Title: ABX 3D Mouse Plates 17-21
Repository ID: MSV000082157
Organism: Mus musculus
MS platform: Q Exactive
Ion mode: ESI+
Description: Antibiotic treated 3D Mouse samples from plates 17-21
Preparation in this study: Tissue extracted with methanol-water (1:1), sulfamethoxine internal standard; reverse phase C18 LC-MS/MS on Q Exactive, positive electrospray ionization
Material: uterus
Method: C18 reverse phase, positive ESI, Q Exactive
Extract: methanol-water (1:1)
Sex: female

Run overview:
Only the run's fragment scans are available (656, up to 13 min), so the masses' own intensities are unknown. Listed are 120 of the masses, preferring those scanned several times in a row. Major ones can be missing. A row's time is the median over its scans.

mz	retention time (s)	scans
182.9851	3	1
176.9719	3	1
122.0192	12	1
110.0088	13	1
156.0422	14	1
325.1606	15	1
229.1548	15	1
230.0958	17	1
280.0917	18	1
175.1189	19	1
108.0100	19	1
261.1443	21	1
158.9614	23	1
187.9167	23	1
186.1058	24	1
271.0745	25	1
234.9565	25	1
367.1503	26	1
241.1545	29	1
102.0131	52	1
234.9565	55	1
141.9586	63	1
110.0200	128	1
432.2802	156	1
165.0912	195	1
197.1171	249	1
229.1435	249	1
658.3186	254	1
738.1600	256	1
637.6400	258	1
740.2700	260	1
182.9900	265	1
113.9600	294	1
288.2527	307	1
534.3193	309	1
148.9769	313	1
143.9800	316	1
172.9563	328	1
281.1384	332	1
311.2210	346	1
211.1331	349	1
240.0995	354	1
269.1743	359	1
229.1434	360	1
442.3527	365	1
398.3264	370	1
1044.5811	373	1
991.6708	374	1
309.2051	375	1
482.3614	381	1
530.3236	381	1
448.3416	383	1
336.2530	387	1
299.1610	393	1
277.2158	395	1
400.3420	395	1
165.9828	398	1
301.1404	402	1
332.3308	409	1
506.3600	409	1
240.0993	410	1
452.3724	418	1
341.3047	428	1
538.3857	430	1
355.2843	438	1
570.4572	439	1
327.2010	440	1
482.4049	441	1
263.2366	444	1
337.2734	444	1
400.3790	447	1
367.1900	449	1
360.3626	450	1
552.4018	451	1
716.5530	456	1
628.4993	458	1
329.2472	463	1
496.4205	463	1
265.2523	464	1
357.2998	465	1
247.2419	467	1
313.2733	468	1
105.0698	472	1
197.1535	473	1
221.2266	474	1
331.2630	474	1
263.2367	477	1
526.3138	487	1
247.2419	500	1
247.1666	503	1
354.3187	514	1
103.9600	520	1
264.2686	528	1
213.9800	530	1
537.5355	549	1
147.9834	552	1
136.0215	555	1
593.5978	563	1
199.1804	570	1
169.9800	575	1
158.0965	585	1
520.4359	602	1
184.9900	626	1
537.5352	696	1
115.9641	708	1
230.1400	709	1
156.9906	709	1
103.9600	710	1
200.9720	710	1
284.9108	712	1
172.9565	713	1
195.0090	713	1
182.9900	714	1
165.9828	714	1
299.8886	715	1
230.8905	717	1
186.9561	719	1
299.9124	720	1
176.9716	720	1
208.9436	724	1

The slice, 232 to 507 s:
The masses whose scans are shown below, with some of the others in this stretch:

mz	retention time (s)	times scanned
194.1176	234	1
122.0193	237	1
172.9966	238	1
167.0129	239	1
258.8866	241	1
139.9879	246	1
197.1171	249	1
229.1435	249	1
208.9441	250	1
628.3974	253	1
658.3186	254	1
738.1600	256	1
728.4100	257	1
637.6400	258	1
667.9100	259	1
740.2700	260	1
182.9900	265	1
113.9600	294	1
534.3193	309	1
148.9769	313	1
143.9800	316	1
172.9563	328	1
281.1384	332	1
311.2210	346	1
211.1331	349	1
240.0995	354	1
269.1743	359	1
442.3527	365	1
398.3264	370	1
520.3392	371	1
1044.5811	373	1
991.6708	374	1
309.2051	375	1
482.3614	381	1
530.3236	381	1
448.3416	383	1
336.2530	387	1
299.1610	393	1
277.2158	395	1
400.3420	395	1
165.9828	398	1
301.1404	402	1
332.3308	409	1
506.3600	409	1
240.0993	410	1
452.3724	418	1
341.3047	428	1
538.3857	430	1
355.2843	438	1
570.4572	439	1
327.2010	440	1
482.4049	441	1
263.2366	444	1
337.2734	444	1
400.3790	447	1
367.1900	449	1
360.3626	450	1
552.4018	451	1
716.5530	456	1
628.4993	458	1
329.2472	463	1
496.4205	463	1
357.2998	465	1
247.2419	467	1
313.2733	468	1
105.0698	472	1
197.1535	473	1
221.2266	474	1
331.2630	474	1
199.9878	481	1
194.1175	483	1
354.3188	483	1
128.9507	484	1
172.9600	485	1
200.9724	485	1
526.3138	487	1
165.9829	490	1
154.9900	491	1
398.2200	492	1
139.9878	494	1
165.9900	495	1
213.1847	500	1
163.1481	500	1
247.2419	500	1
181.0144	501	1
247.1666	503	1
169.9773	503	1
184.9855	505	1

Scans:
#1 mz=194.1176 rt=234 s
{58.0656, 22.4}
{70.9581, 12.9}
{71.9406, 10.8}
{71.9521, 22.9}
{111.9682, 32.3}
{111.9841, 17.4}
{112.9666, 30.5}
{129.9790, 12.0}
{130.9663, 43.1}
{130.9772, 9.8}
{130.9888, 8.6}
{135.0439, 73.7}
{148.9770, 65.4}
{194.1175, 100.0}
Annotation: Tentatively (4-carboxyphenyl)methyl-trimethylazanium, C[N+](C)(C)Cc1ccc(C(=O)O)cc1 (C11H16NO2, [M]+). Some main peaks are unassigned, so the spectrum may be mixed.

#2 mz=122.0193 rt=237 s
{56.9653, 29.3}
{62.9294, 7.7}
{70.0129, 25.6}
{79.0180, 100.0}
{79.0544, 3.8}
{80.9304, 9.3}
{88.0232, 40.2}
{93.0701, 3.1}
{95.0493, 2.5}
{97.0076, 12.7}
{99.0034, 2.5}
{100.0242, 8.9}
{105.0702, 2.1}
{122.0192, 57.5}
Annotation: Likely inorganic or metal-containing ion. A better scan would help confirm this. (p = 0.67)

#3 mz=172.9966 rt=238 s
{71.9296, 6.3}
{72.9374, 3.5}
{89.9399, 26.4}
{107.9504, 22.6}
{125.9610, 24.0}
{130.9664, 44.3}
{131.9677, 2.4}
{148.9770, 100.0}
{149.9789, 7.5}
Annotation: Likely inorganic or metal-containing ion. (p = 0.80)

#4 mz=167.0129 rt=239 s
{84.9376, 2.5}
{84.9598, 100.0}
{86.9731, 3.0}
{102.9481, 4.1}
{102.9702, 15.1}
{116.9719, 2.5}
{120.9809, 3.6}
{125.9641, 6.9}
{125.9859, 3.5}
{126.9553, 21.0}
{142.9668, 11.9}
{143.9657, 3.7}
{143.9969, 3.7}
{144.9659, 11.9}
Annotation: Likely inorganic or metal-containing ion. (p = 0.80)

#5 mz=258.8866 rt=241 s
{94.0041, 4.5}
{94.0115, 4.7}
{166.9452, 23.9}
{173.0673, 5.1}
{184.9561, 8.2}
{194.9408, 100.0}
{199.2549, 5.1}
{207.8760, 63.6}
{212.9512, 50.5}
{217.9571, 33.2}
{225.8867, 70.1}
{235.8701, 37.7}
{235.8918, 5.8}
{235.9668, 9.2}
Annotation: Likely inorganic or metal-containing ion. (p = 0.80)

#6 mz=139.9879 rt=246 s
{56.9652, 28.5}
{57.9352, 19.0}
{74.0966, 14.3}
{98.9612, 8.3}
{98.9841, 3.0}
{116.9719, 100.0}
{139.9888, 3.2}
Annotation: Likely inorganic or metal-containing ion. (p = 0.80)

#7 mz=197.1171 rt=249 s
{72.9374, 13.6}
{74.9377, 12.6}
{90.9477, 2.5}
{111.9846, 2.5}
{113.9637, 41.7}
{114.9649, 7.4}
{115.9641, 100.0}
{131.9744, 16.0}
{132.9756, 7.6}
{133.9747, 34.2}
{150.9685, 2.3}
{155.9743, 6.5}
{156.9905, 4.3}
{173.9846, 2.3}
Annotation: Likely inorganic or metal-containing ion. (p = 0.80)

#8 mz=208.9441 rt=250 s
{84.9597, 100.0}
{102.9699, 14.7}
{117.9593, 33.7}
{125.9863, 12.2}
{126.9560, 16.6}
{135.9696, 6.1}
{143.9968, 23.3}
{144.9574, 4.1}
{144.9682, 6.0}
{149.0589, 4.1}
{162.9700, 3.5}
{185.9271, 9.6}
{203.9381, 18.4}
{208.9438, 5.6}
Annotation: Likely inorganic or metal-containing ion. (p = 0.80)

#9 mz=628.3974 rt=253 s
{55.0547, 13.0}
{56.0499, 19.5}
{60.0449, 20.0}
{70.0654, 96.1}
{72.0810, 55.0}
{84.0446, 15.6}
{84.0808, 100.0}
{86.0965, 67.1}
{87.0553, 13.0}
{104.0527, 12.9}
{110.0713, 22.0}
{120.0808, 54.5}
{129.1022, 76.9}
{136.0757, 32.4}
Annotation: Small ions: 136.0757 C8H10NO+, 129.1022 C6H13N2O+, 120.0808 C8H10N+, 110.0713 C5H8N3+, 87.0553 C3H7N2O+, 86.0965 C5H12N+, 84.0808 C5H10N+, 84.0446 C4H6NO+, 72.0810 C4H10N+, 70.0654 C4H8N+, 60.0449 C2H6NO+, 56.0499 C3H6N+, 55.0547 C4H7+. Often a marker: 136.0757 (tyrosine immonium), 120.0808 (phenylalanine immonium), 110.0713 (histidine immonium); isomers are possible. No confident formula. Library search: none.

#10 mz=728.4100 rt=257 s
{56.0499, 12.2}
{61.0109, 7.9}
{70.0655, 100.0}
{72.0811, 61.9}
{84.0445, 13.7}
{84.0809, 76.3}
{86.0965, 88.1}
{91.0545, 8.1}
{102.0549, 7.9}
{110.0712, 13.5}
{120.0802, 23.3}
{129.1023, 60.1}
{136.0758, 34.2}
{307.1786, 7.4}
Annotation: Small ions: 136.0758 C8H10NO+, 129.1023 C6H13N2O+, 120.0802 C8H10N+, 110.0712 C5H8N3+, 102.0549 C4H8NO2+, 91.0545 C7H7+, 86.0965 C5H12N+, 84.0809 C5H10N+, 84.0445 C4H6NO+, 72.0811 C4H10N+, 70.0655 C4H8N+, 56.0499 C3H6N+. Often a marker: 136.0758 (tyrosine immonium), 120.0802 (phenylalanine immonium), 86.0965 (leucine or isoleucine immonium); isomers are possible. No confident formula. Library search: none.

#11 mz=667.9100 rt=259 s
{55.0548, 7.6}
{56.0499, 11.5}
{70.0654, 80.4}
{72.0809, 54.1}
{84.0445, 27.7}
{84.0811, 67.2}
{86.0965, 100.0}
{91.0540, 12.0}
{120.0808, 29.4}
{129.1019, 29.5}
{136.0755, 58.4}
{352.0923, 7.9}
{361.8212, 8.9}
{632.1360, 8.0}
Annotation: Small ions: 136.0755 C8H10NO+, 129.1019 C6H13N2O+, 120.0808 C8H10N+, 91.0540 C7H7+, 86.0965 C5H12N+, 84.0811 C5H10N+, 84.0445 C4H6NO+, 72.0809 C4H10N+, 70.0654 C4H8N+, 56.0499 C3H6N+, 55.0548 C4H7+. Often a marker: 136.0755 (tyrosine immonium), 120.0808 (phenylalanine immonium), 86.0965 (leucine or isoleucine immonium); isomers are possible. No confident formula. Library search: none.

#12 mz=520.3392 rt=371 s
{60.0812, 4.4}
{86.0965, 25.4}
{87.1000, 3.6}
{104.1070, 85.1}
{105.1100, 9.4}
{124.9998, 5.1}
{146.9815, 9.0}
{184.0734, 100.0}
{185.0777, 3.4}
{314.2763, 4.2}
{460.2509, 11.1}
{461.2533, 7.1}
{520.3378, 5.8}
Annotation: Tentatively the lipid LPC 18:2 (C26H50NO7P, [M+H]+). (p = 0.52).
Assigned peaks: 520.3378 precursor; 184.0734 C5H15NO4P+; 124.9998 C2H6O4P+; 104.1070 C5H14NO+; 86.0965 C5H12N+; 60.0812 C3H10N+

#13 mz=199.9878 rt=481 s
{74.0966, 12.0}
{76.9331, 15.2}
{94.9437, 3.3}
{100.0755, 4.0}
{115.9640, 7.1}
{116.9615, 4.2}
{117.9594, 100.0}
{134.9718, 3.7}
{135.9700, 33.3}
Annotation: Likely inorganic or metal-containing ion. (p = 0.80)

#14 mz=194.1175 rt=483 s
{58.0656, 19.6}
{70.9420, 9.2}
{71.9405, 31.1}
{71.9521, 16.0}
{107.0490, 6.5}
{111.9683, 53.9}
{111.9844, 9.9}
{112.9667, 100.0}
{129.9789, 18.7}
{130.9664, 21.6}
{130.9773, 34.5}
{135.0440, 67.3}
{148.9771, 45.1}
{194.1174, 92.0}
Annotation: Ion formula C11H16NO2+; adduct and structure open. Some main peaks are unassigned, so the spectrum may be mixed.

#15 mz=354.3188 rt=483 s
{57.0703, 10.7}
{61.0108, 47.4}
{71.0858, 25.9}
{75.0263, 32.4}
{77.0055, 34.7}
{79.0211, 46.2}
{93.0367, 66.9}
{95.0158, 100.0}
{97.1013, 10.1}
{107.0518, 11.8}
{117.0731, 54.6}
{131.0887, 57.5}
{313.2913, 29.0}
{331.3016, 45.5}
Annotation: Small ions: 97.1013 C7H13+, 71.0858 C5H11+, 57.0703 C4H9+. No confident formula. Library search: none.

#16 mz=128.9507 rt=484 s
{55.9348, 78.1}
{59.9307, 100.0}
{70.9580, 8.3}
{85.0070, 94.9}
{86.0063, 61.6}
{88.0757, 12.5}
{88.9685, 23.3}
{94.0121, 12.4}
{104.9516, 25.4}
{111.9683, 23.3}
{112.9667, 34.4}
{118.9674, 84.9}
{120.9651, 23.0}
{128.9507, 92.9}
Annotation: Likely inorganic or metal-containing ion. (p = 0.80)

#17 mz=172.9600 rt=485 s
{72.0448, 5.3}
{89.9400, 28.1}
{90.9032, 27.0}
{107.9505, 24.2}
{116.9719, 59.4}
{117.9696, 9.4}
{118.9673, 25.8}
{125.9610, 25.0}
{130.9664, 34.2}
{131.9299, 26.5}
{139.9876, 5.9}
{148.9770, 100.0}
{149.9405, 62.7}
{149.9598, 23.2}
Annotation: Likely inorganic or metal-containing ion. (p = 0.80)

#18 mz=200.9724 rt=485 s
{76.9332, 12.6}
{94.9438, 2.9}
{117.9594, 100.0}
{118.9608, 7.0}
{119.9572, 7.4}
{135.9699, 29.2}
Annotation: Likely inorganic or metal-containing ion. (p = 0.80)

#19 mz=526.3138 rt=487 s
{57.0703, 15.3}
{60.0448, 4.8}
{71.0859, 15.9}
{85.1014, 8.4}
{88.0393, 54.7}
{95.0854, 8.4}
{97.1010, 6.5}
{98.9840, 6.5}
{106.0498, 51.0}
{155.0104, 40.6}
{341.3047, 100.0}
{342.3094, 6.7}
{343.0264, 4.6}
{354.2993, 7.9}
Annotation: Tentatively the lipid LPS 18:0 (C24H48NO9P, [M+H]+). (p = 0.68).
Assigned peaks: 354.2993 C21H40NO3+; 341.3047 C21H41O3+; 155.0104 C3H8O5P+; 106.0498 C3H8NO3+; 98.9840 H4O4P+; 97.1010 C7H13+; 95.0854 C7H11+; 88.0393 C3H6NO2+; 85.1014 C6H13+; 71.0859 C5H11+; 60.0448 C2H6NO+; 57.0703 C4H9+

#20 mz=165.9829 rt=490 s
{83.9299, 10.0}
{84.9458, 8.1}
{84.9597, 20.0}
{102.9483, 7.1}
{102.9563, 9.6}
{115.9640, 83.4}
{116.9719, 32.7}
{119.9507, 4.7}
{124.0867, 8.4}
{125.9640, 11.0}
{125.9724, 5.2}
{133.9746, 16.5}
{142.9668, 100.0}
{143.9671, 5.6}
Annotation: Likely inorganic or metal-containing ion. (p = 0.80)

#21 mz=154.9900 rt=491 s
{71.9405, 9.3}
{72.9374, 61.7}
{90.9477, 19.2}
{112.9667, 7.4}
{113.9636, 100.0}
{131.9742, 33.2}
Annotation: Likely inorganic or metal-containing ion. (p = 0.80)

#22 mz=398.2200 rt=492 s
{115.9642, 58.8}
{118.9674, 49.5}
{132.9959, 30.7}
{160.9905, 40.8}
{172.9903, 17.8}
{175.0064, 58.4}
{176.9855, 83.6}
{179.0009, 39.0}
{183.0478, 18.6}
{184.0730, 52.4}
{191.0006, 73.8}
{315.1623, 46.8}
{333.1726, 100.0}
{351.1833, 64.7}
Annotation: Tentative formulas, best first: C17H36NO7S+, score 0.19. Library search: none.

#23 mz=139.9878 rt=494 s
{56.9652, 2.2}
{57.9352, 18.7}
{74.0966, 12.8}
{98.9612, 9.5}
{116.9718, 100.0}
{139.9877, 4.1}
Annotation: Likely inorganic or metal-containing ion. A better scan would help confirm this. (p = 0.78)

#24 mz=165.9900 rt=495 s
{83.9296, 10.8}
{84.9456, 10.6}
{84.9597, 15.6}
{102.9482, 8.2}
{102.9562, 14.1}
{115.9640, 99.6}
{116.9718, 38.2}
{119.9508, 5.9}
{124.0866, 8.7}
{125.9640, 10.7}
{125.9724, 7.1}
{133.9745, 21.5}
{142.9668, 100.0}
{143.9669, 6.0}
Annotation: Likely inorganic or metal-containing ion. (p = 0.80)

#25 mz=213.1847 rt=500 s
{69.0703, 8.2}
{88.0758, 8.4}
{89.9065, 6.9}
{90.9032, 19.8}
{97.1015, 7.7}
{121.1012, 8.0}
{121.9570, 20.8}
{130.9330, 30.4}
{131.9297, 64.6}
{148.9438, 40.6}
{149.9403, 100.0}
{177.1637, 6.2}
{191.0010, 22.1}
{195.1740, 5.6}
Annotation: Best ion formula, uncertain: C13H25O2+. Some main peaks are unassigned, so the spectrum may be mixed.

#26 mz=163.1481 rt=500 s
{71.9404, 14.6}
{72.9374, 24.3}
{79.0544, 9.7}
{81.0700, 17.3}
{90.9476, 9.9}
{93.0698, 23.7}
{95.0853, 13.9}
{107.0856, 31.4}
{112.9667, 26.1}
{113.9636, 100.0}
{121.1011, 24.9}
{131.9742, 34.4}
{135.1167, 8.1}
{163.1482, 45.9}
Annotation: Ion formula C12H19+; adduct and structure open. A better scan would help confirm this. Some main peaks are unassigned, so the spectrum may be mixed.

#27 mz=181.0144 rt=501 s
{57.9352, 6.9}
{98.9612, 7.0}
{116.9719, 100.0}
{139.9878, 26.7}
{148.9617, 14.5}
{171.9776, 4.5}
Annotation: Likely inorganic or metal-containing ion. (p = 0.80)

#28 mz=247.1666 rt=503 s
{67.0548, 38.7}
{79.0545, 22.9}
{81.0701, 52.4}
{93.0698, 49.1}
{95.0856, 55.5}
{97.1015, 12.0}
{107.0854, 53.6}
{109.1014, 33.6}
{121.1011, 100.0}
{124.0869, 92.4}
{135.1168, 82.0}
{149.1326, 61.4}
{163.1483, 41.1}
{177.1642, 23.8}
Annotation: Best ion formula, uncertain: C16H23O2+. (p = 0.89).
Assigned peaks: 177.1642 C13H21+ (C3H2O2 lost); 163.1483 C12H19+ (C4H4O2 lost); 149.1326 C11H17+ (C5H6O2 lost); 135.1168 C10H15+; 121.1011 C9H13+; 109.1014 C8H13+; 107.0854 C8H11+; 97.1015 C7H13+; 95.0856 C7H11+; 93.0698 C7H9+; 81.0701 C6H9+; 79.0545 C6H7+; 67.0548 C5H7+

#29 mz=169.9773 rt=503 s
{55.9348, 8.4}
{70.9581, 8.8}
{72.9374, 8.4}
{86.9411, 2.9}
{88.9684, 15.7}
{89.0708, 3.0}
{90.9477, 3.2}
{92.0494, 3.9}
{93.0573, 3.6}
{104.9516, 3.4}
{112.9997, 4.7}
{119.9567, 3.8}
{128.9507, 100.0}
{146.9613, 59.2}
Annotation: Likely inorganic or metal-containing ion. (p = 0.80)

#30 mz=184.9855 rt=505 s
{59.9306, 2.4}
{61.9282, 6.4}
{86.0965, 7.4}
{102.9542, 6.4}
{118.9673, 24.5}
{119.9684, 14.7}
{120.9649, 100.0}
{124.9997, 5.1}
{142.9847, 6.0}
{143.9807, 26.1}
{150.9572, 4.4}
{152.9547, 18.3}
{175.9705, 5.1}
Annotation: Likely inorganic or metal-containing ion. (p = 0.80)

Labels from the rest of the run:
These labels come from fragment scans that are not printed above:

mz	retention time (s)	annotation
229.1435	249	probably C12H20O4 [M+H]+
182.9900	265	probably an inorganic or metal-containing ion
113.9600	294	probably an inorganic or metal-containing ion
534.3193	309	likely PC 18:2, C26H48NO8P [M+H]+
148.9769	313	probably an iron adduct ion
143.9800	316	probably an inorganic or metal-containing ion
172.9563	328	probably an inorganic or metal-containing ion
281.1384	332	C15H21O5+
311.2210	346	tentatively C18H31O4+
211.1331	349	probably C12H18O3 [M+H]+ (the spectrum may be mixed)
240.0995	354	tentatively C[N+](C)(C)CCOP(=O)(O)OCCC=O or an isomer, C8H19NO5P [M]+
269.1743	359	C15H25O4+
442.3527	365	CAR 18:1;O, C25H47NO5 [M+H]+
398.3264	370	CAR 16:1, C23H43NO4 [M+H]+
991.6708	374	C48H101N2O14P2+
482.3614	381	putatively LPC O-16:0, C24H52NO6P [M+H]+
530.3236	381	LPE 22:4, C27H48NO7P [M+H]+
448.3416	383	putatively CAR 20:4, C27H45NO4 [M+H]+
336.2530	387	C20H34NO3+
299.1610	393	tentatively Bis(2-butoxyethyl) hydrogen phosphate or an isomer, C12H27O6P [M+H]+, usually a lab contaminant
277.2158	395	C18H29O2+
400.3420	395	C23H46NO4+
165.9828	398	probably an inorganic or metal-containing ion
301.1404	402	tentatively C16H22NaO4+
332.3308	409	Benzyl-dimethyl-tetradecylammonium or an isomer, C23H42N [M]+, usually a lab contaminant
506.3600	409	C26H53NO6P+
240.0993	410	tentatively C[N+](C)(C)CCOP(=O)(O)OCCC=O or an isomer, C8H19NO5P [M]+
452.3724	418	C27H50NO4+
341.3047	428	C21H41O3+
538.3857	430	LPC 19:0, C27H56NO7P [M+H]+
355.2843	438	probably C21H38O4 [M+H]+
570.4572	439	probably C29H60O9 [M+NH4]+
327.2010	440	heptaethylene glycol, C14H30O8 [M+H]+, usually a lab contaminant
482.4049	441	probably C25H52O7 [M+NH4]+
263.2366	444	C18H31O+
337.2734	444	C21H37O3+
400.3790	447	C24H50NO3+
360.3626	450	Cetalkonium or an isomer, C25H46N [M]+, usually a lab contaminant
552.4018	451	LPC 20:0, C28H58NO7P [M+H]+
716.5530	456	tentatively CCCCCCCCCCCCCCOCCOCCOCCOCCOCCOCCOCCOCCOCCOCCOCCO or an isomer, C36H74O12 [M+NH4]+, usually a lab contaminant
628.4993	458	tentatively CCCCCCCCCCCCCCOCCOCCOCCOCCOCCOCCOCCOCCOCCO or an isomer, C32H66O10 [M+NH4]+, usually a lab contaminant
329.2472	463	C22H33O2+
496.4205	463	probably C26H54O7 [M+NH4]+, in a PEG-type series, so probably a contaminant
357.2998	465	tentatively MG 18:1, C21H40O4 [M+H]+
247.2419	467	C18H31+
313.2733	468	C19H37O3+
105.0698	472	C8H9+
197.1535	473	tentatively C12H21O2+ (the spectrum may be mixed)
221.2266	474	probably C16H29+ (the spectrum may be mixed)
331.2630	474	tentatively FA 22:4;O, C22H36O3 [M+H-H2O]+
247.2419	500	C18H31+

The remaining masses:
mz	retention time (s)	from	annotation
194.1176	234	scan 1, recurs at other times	tentatively (4-carboxyphenyl)methyl-trimethylazanium, C11H16NO2 [M]+ (the spectrum may be mixed), usually a lab contaminant (perhaps background, or a peak's tail)
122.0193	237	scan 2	probably an inorganic or metal-containing ion
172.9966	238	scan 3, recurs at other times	probably an inorganic or metal-containing ion (perhaps background, or a peak's tail)
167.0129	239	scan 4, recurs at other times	probably an inorganic or metal-containing ion (perhaps background, or a peak's tail)
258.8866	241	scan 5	probably an inorganic or metal-containing ion
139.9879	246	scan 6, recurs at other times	probably an inorganic or metal-containing ion (perhaps background, or a peak's tail)
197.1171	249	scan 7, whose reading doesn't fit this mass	unknown
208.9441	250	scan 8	probably an inorganic or metal-containing ion
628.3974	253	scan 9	unknown
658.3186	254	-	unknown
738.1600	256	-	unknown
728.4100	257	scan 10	unknown
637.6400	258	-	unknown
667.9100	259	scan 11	unknown
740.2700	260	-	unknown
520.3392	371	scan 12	tentatively LPC 18:2, C26H50NO7P [M+H]+
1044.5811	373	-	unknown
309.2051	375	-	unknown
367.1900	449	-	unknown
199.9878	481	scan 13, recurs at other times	probably an inorganic or metal-containing ion (perhaps background, or a peak's tail)
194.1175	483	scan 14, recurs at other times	probably C11H16NO2+ (the spectrum may be mixed) (perhaps background, or a peak's tail)
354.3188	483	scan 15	unknown
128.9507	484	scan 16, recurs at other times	probably an inorganic or metal-containing ion (perhaps background, or a peak's tail)
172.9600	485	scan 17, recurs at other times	probably an inorganic or metal-containing ion (perhaps background, or a peak's tail)
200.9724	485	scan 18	probably an inorganic or metal-containing ion
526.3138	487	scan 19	tentatively LPS 18:0, C24H48NO9P [M+H]+
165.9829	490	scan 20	probably an inorganic or metal-containing ion
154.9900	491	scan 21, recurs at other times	probably an inorganic or metal-containing ion (perhaps background, or a peak's tail)
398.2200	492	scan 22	unknown
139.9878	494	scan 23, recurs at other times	probably an inorganic or metal-containing ion (perhaps background, or a peak's tail)
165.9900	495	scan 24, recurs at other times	probably an inorganic or metal-containing ion (perhaps background, or a peak's tail)
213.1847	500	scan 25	tentatively C13H25O2+ (the spectrum may be mixed)
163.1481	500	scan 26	probably C12H19+ (the spectrum may be mixed)
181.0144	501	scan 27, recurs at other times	probably an inorganic or metal-containing ion (perhaps background, or a peak's tail)
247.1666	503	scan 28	tentatively C16H23O2+
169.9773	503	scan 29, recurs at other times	probably an inorganic or metal-containing ion (perhaps background, or a peak's tail)
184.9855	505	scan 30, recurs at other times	probably an inorganic or metal-containing ion (perhaps background, or a peak's tail)